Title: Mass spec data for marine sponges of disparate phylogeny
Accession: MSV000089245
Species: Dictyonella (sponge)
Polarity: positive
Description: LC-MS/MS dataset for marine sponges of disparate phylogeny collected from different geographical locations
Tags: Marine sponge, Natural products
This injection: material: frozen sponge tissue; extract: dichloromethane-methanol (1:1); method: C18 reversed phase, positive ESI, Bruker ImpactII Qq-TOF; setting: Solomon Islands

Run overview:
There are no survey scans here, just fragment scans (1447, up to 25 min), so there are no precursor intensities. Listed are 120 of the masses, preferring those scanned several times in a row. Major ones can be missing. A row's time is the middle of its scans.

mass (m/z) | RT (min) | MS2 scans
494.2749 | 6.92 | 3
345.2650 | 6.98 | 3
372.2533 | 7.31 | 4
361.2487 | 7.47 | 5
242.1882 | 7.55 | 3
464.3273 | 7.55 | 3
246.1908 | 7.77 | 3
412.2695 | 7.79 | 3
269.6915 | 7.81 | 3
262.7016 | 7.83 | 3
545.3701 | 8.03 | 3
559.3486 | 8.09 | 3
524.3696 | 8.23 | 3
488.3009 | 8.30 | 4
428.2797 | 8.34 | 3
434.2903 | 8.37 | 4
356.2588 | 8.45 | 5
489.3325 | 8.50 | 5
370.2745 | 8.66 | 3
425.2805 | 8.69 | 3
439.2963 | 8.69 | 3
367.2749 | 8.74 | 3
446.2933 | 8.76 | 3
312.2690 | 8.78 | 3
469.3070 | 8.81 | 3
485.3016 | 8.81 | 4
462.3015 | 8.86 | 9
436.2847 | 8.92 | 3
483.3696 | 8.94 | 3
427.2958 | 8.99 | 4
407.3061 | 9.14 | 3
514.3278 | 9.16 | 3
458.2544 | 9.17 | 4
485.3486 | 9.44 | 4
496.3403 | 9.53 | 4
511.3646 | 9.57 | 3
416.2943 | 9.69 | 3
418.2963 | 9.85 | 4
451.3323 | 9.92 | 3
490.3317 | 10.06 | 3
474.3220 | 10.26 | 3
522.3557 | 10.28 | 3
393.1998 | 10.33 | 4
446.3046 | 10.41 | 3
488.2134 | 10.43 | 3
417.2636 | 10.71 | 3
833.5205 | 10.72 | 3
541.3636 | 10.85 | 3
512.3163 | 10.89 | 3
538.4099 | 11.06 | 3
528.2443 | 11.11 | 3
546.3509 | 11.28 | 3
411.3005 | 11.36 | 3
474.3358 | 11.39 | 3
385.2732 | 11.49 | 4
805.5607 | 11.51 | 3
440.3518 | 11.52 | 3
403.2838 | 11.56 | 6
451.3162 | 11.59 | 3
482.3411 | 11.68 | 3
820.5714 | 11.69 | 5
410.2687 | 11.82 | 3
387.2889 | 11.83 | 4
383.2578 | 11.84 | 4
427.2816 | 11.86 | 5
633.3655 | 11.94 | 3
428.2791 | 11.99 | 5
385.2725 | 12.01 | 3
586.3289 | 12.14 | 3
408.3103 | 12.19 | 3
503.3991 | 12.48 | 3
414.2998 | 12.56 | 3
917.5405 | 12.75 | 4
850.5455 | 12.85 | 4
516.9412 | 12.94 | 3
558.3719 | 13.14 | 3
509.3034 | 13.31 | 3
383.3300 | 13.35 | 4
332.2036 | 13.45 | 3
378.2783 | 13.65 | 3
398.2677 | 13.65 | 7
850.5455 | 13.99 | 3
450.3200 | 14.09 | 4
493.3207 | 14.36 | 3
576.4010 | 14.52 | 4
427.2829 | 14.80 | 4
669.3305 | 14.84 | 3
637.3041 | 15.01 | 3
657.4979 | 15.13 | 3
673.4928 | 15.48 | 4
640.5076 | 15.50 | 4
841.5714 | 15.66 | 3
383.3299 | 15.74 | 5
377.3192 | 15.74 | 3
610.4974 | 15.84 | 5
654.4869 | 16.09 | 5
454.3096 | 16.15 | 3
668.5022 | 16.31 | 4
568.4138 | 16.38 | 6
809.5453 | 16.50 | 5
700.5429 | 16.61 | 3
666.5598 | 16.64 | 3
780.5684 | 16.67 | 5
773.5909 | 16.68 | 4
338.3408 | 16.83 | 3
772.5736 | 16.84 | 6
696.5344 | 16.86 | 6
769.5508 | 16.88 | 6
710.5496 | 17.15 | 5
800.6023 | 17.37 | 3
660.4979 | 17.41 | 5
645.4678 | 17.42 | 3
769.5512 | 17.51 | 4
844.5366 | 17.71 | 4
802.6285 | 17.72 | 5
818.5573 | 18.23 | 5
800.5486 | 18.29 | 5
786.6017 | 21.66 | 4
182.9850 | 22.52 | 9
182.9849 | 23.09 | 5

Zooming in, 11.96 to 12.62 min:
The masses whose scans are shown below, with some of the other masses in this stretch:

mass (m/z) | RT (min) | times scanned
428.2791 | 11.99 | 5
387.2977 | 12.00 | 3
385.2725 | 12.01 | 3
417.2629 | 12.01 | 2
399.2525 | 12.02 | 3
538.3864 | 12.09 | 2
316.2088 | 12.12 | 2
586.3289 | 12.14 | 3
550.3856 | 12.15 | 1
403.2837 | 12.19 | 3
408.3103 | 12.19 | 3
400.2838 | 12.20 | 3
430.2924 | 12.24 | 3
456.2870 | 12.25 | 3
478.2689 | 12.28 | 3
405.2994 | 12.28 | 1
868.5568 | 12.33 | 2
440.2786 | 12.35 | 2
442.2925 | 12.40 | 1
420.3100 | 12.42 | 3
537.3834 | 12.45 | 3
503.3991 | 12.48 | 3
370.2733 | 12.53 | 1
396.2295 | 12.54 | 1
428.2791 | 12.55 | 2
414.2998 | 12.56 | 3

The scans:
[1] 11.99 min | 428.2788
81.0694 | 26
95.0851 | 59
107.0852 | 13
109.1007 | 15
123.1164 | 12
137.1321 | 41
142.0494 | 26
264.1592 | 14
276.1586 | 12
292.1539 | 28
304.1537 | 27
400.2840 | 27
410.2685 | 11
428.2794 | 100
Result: The ion is C26H38NO4+. (p = 0.99).
Peaks:
  81.0694 C6H9+
  95.0851 C7H11+
  107.0852 C8H11+
  109.1007 C8H13+
  123.1164 C9H15+
  142.0494 C6H8NO3+
  264.1592 C15H22NO3+
  276.1586 C16H22NO3+
  292.1539 C16H22NO4+
  304.1537 C17H22NO4+
  400.2840 C25H38NO3+
  410.2685 C26H36NO3+
  428.2794 C26H38NO4+ precursor

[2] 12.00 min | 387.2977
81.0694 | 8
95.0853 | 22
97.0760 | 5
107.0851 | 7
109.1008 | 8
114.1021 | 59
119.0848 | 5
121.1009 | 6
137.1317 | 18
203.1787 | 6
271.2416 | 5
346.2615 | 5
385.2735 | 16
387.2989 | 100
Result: Best ion formula, uncertain: C24H39N2O2+. This scan alone may not settle the call.

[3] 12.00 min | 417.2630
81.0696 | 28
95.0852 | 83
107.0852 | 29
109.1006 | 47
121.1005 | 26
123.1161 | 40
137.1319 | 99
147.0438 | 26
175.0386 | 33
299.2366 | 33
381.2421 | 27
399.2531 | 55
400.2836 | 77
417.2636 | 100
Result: Ion C25H37O5+, likely [M+H]+ of C25H36O5; structure open. (p = 0.78).
Chance of each structure for C25H36O5 [M+H]+:
  manoalide, CC(=CCCC1=CCC(C2=CC(=O)OC2O)OC1O)CCC1=C(C)CCCC1(C)C: 0.17
  CC(=CCCC(C=O)=CCC(O)C1=CC(=O)OC1O)CCC1=C(C)CCCC1(C)C: 0.03
  something else: 0.80
Peaks:
  81.0696 C6H9+
  95.0852 C7H11+
  107.0852 C8H11+
  109.1006 C8H13+
  121.1005 C9H13+
  123.1161 C9H15+
  147.0438 C9H7O2+
  175.0386 C10H7O3+
  299.2366 C21H31O+
  381.2421 C25H33O3+
  399.2531 C25H35O4+
  417.2636 C25H37O5+ precursor

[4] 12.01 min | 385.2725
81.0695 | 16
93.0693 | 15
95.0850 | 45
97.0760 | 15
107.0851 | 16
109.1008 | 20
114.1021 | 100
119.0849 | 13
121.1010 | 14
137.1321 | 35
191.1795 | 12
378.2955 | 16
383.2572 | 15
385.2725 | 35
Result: The ion is C25H37O3+. (p = 1.00). Likely class: Prenol lipids.
Peaks:
  81.0695 C6H9+
  93.0693 C7H9+
  95.0850 C7H11+
  107.0851 C8H11+
  109.1008 C8H13+
  119.0849 C9H11+
  121.1010 C9H13+
  191.1795 C14H23+
  385.2725 C25H37O3+ precursor

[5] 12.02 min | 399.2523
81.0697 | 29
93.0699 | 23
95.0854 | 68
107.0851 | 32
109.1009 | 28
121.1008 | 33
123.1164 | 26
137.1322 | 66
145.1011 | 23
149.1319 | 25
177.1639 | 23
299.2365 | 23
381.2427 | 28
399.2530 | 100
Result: Comes out with scan 3, and together they fit one molecule, C25H36O5, as [M+H]+ there and [M+H-H2O]+ here. That would make the ion C25H35O4+.
Peaks:
  81.0697 C6H9+
  93.0699 C7H9+
  95.0854 C7H11+
  107.0851 C8H11+
  109.1009 C8H13+
  121.1008 C9H13+
  123.1164 C9H15+
  145.1011 C11H13+
  149.1319 C11H17+
  177.1639 C13H21+
  299.2365 C21H31O+
  381.2427 C25H33O3+
  399.2530 C25H35O4+ precursor

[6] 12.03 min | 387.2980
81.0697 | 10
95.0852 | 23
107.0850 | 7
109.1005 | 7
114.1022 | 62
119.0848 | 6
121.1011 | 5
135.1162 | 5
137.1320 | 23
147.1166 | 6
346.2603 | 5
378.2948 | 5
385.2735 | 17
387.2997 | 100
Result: Best ion formula, uncertain: C24H39N2O2+. This scan alone may not settle the call.

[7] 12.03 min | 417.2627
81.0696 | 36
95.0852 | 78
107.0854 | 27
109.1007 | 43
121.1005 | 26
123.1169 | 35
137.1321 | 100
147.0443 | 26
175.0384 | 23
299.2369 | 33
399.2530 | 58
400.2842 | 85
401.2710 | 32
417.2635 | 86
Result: Ion C25H37O5+, likely [M+H]+ of C25H36O5; structure open. (p = 0.78).
Chance of each structure for C25H36O5 [M+H]+:
  manoalide, CC(=CCCC1=CCC(C2=CC(=O)OC2O)OC1O)CCC1=C(C)CCCC1(C)C: 0.17
  CC(=CCCC(C=O)=CCC(O)C1=CC(=O)OC1O)CCC1=C(C)CCCC1(C)C: 0.03
  something else: 0.80
Peaks:
  81.0696 C6H9+
  95.0852 C7H11+
  107.0854 C8H11+
  109.1007 C8H13+
  121.1005 C9H13+
  123.1169 C9H15+
  147.0443 C9H7O2+
  175.0384 C10H7O3+
  299.2369 C21H31O+
  399.2530 C25H35O4+
  417.2635 C25H37O5+ precursor

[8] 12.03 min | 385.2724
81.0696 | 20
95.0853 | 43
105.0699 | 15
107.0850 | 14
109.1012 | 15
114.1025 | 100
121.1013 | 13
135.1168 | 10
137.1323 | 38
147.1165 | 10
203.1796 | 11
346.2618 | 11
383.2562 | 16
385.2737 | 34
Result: The ion is C25H37O3+. (p = 1.00).
Peaks:
  81.0696 C6H9+
  95.0853 C7H11+
  105.0699 C8H9+
  107.0850 C8H11+
  109.1012 C8H13+
  121.1013 C9H13+
  135.1168 C10H15+
  147.1165 C11H15+
  203.1796 C15H23+
  385.2737 C25H37O3+ precursor

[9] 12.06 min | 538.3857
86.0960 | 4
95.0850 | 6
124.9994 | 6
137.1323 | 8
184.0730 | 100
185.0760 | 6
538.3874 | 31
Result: Ion C27H57NO7P+, likely [M+H]+ of C27H56NO7P; structure open. (p = 0.81). Likely class: Glycerophospholipids. This scan alone may not settle the call.
Peaks:
  86.0960 C5H12N+
  95.0850 C7H11+
  124.9994 C2H6O4P+
  184.0730 C5H15NO4P+
  538.3874 C27H57NO7P+ precursor

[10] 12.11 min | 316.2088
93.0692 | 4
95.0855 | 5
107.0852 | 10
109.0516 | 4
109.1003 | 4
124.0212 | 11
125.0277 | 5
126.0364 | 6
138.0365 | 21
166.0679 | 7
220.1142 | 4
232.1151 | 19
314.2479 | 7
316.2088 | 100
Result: Best ion formula, uncertain: C20H30NS+. (p = 0.51).
Peaks:
  93.0692 C7H9+
  95.0855 C7H11+
  107.0852 C8H11+
  109.1003 C8H13+
  124.0212 C6H6NS+
  126.0364 C6H8NS+
  138.0365 C7H8NS+
  166.0679 C9H12NS+
  220.1142 C13H18NS+
  232.1151 C14H18NS+
  316.2088 C20H30NS+ precursor

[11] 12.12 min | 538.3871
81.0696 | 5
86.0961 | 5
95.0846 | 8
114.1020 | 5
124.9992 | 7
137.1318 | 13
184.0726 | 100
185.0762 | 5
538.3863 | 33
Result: A weak lead: LPC 19:0, C27H56NO7P, [M+H]+. This scan alone may not settle the call. (p = 0.58).
Peaks:
  81.0696 C6H9+
  86.0961 C5H12N+
  95.0846 C7H11+
  124.9992 C2H6O4P+
  184.0726 C5H15NO4P+
  538.3863 C27H57NO7P+ precursor

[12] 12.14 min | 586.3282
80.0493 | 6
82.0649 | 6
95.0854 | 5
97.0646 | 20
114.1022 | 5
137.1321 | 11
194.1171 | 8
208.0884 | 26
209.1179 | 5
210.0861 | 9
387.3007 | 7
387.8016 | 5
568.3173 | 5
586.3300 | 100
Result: Losses from the precursor: H2O to 568.3173. Low-mass fragments fit 95.0854 C7H11+, 82.0649 C5H8N+, 80.0493 C5H6N+. Formula candidates: C35H44N3O5+ 0.09. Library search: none.

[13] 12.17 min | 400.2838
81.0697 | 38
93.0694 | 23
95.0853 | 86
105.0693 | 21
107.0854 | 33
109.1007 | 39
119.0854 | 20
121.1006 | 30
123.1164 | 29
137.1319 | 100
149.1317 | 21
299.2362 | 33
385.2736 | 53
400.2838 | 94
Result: The ion is C25H38NO3+. (p = 0.98).
Peaks:
  81.0697 C6H9+
  93.0694 C7H9+
  95.0853 C7H11+
  105.0693 C8H9+
  107.0854 C8H11+
  109.1007 C8H13+
  119.0854 C9H11+
  121.1006 C9H13+
  123.1164 C9H15+
  149.1317 C11H17+
  299.2362 C21H31O+
  400.2838 C25H38NO3+ precursor

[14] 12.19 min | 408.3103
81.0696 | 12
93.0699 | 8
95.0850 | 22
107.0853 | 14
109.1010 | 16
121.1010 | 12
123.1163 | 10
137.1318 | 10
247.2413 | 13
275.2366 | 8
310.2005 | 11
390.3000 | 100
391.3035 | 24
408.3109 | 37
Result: The ion is C24H42NO4+. (p = 1.00).
Peaks:
  81.0696 C6H9+
  93.0699 C7H9+
  95.0850 C7H11+
  107.0853 C8H11+
  109.1010 C8H13+
  121.1010 C9H13+
  123.1163 C9H15+
  247.2413 C18H31+
  275.2366 C19H31O+
  310.2005 C17H28NO4+
  390.3000 C24H40NO3+
  408.3109 C24H42NO4+ precursor

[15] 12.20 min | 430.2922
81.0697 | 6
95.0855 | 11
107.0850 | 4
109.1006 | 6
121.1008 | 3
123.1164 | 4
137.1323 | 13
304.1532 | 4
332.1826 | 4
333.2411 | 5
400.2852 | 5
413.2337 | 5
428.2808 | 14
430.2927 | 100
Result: Best ion formula, uncertain: C24H41NNaO4+. (p = 0.65).
Peaks:
  81.0697 C6H9+
  95.0855 C7H11+
  107.0850 C8H11+
  109.1006 C8H13+
  121.1008 C9H13+
  123.1164 C9H15+
  304.1532 C15H23NNaO4+
  332.1826 C17H27NNaO4+
  430.2927 C24H41NNaO4+ precursor

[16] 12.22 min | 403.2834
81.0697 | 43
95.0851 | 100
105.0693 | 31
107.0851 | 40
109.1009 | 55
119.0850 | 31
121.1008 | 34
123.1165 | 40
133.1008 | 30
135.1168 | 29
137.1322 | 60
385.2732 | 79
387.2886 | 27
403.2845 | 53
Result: The ion is C25H39O4+. (p = 1.00).
Peaks:
  81.0697 C6H9+
  95.0851 C7H11+
  105.0693 C8H9+
  107.0851 C8H11+
  109.1009 C8H13+
  119.0850 C9H11+
  121.1008 C9H13+
  123.1165 C9H15+
  133.1008 C10H13+
  135.1168 C10H15+
  385.2732 C25H37O3+
  403.2845 C25H39O4+ precursor

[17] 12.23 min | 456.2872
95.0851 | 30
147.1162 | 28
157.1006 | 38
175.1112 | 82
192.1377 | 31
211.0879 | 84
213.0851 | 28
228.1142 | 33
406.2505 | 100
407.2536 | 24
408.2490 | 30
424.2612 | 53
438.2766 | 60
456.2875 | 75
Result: Best ion formula, uncertain: C25H43ClNO4+. (p = 0.54).
Peaks:
  95.0851 C7H11+
  147.1162 C11H15+
  157.1006 C12H13+
  175.1112 C12H15O+
  192.1377 C12H18NO+
  211.0879 C12H16ClO+
  228.1142 C12H19ClNO+
  406.2505 C24H37ClNO2+
  424.2612 C24H39ClNO3+
  438.2766 C25H41ClNO3+
  456.2875 C25H43ClNO4+ precursor

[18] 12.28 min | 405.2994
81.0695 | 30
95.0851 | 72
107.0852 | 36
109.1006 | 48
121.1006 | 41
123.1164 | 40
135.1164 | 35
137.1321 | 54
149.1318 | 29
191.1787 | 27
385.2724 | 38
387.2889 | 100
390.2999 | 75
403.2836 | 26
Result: Ion C25H41O4+, likely [M+H]+ of C25H40O4; structure open. (p = 0.84). Likely class: Prenol lipids.
Peaks:
  81.0695 C6H9+
  95.0851 C7H11+
  107.0852 C8H11+
  109.1006 C8H13+
  121.1006 C9H13+
  123.1164 C9H15+
  135.1164 C10H15+
  149.1318 C11H17+
  191.1787 C14H23+
  387.2889 C25H39O3+

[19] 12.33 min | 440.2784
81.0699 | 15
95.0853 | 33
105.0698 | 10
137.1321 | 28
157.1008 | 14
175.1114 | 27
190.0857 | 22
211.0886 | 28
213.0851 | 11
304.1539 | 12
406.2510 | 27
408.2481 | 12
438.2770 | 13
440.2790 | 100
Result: The ion is C25H39NNaO4+. Another ion of the same compound would help confirm this. (p = 0.91).
Peaks:
  81.0699 C6H9+
  95.0853 C7H11+
  105.0698 C8H9+
  157.1008 C12H13+
  175.1114 C12H15O+
  190.0857 C11H12NO2+
  408.2481 C24H35NNaO3+
  440.2790 C25H39NNaO4+ precursor

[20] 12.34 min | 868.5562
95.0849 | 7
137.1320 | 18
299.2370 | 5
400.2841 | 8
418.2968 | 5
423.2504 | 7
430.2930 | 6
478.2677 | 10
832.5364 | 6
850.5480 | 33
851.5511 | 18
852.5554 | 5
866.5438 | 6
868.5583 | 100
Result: Losses from the precursor: H2O to 850.5480, 2 H2O to 832.5364. Formula: undetermined. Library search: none.

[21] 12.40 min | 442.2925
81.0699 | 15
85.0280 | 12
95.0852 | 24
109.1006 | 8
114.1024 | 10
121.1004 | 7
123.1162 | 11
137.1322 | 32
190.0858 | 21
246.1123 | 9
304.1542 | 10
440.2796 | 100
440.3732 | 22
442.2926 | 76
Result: Best ion formula, uncertain: C25H41NNaO4+. Another ion of the same compound would help confirm this.

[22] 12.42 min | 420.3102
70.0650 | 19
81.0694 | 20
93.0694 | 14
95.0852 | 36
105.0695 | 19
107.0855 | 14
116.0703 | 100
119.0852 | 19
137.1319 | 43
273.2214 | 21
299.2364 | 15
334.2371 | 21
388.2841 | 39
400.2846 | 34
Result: Ion C25H42NO4+, likely [M+H]+ of C25H41NO4; structure open. (p = 0.89).
Peaks:
  70.0650 C4H8N+
  81.0694 C6H9+
  93.0694 C7H9+
  95.0852 C7H11+
  105.0695 C8H9+
  107.0855 C8H11+
  116.0703 C5H10NO2+
  119.0852 C9H11+
  273.2214 C19H29O+
  299.2364 C21H31O+
  334.2371 C20H32NO3+
  388.2841 C24H38NO3+

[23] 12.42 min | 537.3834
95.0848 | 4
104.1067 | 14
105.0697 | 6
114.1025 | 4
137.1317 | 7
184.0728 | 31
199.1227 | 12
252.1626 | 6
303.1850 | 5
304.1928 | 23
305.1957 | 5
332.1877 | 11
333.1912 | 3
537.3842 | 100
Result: Low-mass fragments fit 105.0697 C8H9+, 104.1067 C5H14NO+. Often a marker: 104.1067 (choline); isomers are possible. Formula: undetermined. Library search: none.

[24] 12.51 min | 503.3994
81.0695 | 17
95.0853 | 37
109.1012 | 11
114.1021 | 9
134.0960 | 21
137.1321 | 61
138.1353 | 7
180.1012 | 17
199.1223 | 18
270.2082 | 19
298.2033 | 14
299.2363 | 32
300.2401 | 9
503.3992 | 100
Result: Low-mass fragments fit 134.0960 C9H12N+, 109.1012 C8H13+, 95.0853 C7H11+, 81.0695 C6H9+. Formula: undetermined. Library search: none.

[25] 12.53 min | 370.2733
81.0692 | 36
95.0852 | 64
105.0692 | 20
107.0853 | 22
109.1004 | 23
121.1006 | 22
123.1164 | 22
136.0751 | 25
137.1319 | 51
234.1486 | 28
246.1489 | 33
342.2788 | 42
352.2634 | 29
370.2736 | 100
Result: The ion is C24H36NO2+. (p = 1.00).
Peaks:
  81.0692 C6H9+
  95.0852 C7H11+
  105.0692 C8H9+
  107.0853 C8H11+
  109.1004 C8H13+
  121.1006 C9H13+
  123.1164 C9H15+
  136.0751 C8H10NO+
  234.1486 C14H20NO2+
  246.1489 C15H20NO2+
  342.2788 C23H36NO+
  352.2634 C24H34NO+
  370.2736 C24H36NO2+ precursor

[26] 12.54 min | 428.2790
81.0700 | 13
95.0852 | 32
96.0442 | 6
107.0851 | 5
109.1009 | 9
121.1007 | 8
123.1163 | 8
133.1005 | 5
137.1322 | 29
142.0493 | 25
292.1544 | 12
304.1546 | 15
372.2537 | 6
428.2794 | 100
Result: The ion is C26H38NO4+. (p = 1.00). Likely class: Prenol lipids.
Peaks:
  81.0700 C6H9+
  95.0852 C7H11+
  96.0442 C5H6NO+
  107.0851 C8H11+
  109.1009 C8H13+
  121.1007 C9H13+
  123.1163 C9H15+
  133.1005 C10H13+
  142.0493 C6H8NO3+
  292.1544 C16H22NO4+
  304.1546 C17H22NO4+
  372.2537 C23H34NO3+
  428.2794 C26H38NO4+ precursor

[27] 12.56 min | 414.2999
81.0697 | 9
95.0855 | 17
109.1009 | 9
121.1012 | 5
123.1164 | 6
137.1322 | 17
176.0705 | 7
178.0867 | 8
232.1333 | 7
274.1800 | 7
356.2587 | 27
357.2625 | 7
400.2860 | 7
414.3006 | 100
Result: The ion is C26H40NO3+. (p = 0.97).
Peaks:
  81.0697 C6H9+
  95.0855 C7H11+
  109.1009 C8H13+
  121.1012 C9H13+
  123.1164 C9H15+
  176.0705 C10H10NO2+
  178.0867 C10H12NO2+
  232.1333 C14H18NO2+
  274.1800 C17H24NO2+
  356.2587 C23H34NO2+
  400.2860 C25H38NO3+
  414.3006 C26H40NO3+ precursor

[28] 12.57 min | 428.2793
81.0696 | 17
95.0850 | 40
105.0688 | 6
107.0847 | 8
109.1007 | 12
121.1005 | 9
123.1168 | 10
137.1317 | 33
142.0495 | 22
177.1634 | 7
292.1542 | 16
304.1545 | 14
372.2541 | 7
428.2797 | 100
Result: The ion is C26H38NO4+. (p = 1.00).
Peaks:
  81.0696 C6H9+
  95.0850 C7H11+
  105.0688 C8H9+
  107.0847 C8H11+
  109.1007 C8H13+
  121.1005 C9H13+
  123.1168 C9H15+
  142.0495 C6H8NO3+
  177.1634 C13H21+
  292.1542 C16H22NO4+
  304.1545 C17H22NO4+
  372.2541 C23H34NO3+
  428.2797 C26H38NO4+ precursor

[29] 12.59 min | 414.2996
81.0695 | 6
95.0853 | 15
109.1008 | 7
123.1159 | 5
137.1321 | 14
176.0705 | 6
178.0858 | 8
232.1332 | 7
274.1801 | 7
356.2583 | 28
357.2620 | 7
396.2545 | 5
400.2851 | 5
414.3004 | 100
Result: The ion is C26H40NO3+. (p = 0.97).
Peaks:
  81.0695 C6H9+
  95.0853 C7H11+
  109.1008 C8H13+
  123.1159 C9H15+
  176.0705 C10H10NO2+
  178.0858 C10H12NO2+
  232.1332 C14H18NO2+
  274.1801 C17H24NO2+
  356.2583 C23H34NO2+
  400.2851 C25H38NO3+
  414.3004 C26H40NO3+ precursor

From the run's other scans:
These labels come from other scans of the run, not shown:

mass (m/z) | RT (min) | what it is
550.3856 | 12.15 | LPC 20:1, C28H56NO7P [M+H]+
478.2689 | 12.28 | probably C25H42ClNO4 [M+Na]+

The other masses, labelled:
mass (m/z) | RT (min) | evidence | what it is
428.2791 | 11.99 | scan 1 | C26H38NO4+
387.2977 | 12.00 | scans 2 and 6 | tentatively C24H39N2O2+
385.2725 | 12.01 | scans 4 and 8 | C25H37O3+
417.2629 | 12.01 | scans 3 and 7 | probably C25H36O5 [M+H]+
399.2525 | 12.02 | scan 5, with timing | probably [M+H-H2O]+ of the molecule that gives 417.2629 (C25H36O5)
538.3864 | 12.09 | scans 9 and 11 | tentatively LPC 19:0, C27H56NO7P [M+H]+
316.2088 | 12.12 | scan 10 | tentatively C20H30NS+
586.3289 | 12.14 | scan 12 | unknown
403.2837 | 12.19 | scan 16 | C25H39O4+
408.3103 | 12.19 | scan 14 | C24H42NO4+
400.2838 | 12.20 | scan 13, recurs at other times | C25H38NO3+ (perhaps background, or a peak's tail)
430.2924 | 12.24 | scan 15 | tentatively C24H41NNaO4+
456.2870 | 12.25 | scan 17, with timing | probably [M+H]+ of the molecule that gives 478.2689 (C25H42ClNO4)
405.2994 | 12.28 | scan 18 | probably C25H40O4 [M+H]+
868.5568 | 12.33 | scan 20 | unknown
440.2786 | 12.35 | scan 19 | probably C25H39NNaO4+
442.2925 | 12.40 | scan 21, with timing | probably [M+Na]+ of the molecule that gives 420.3100 (C25H41NO4)
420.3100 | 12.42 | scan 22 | probably C25H41NO4 [M+H]+
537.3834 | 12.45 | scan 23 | unknown
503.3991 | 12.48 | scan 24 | unknown
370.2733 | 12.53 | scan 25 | C24H36NO2+
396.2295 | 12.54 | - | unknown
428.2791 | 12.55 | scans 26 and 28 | C26H38NO4+
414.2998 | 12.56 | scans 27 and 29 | C26H40NO3+

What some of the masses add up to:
- At 12.01 min, 2 masses probably come from one molecule, C25H36O5: 417.2629 [M+H]+ and 399.2525 [M+H-H2O]+.
- At 12.28 min, 2 masses probably come from one molecule, C25H42ClNO4: 478.2689 [M+Na]+ and 456.2870 [M+H]+.
- At 12.42 min, 2 masses probably come from one molecule, C25H41NO4: 420.3100 [M+H]+ and 442.2925 [M+Na]+.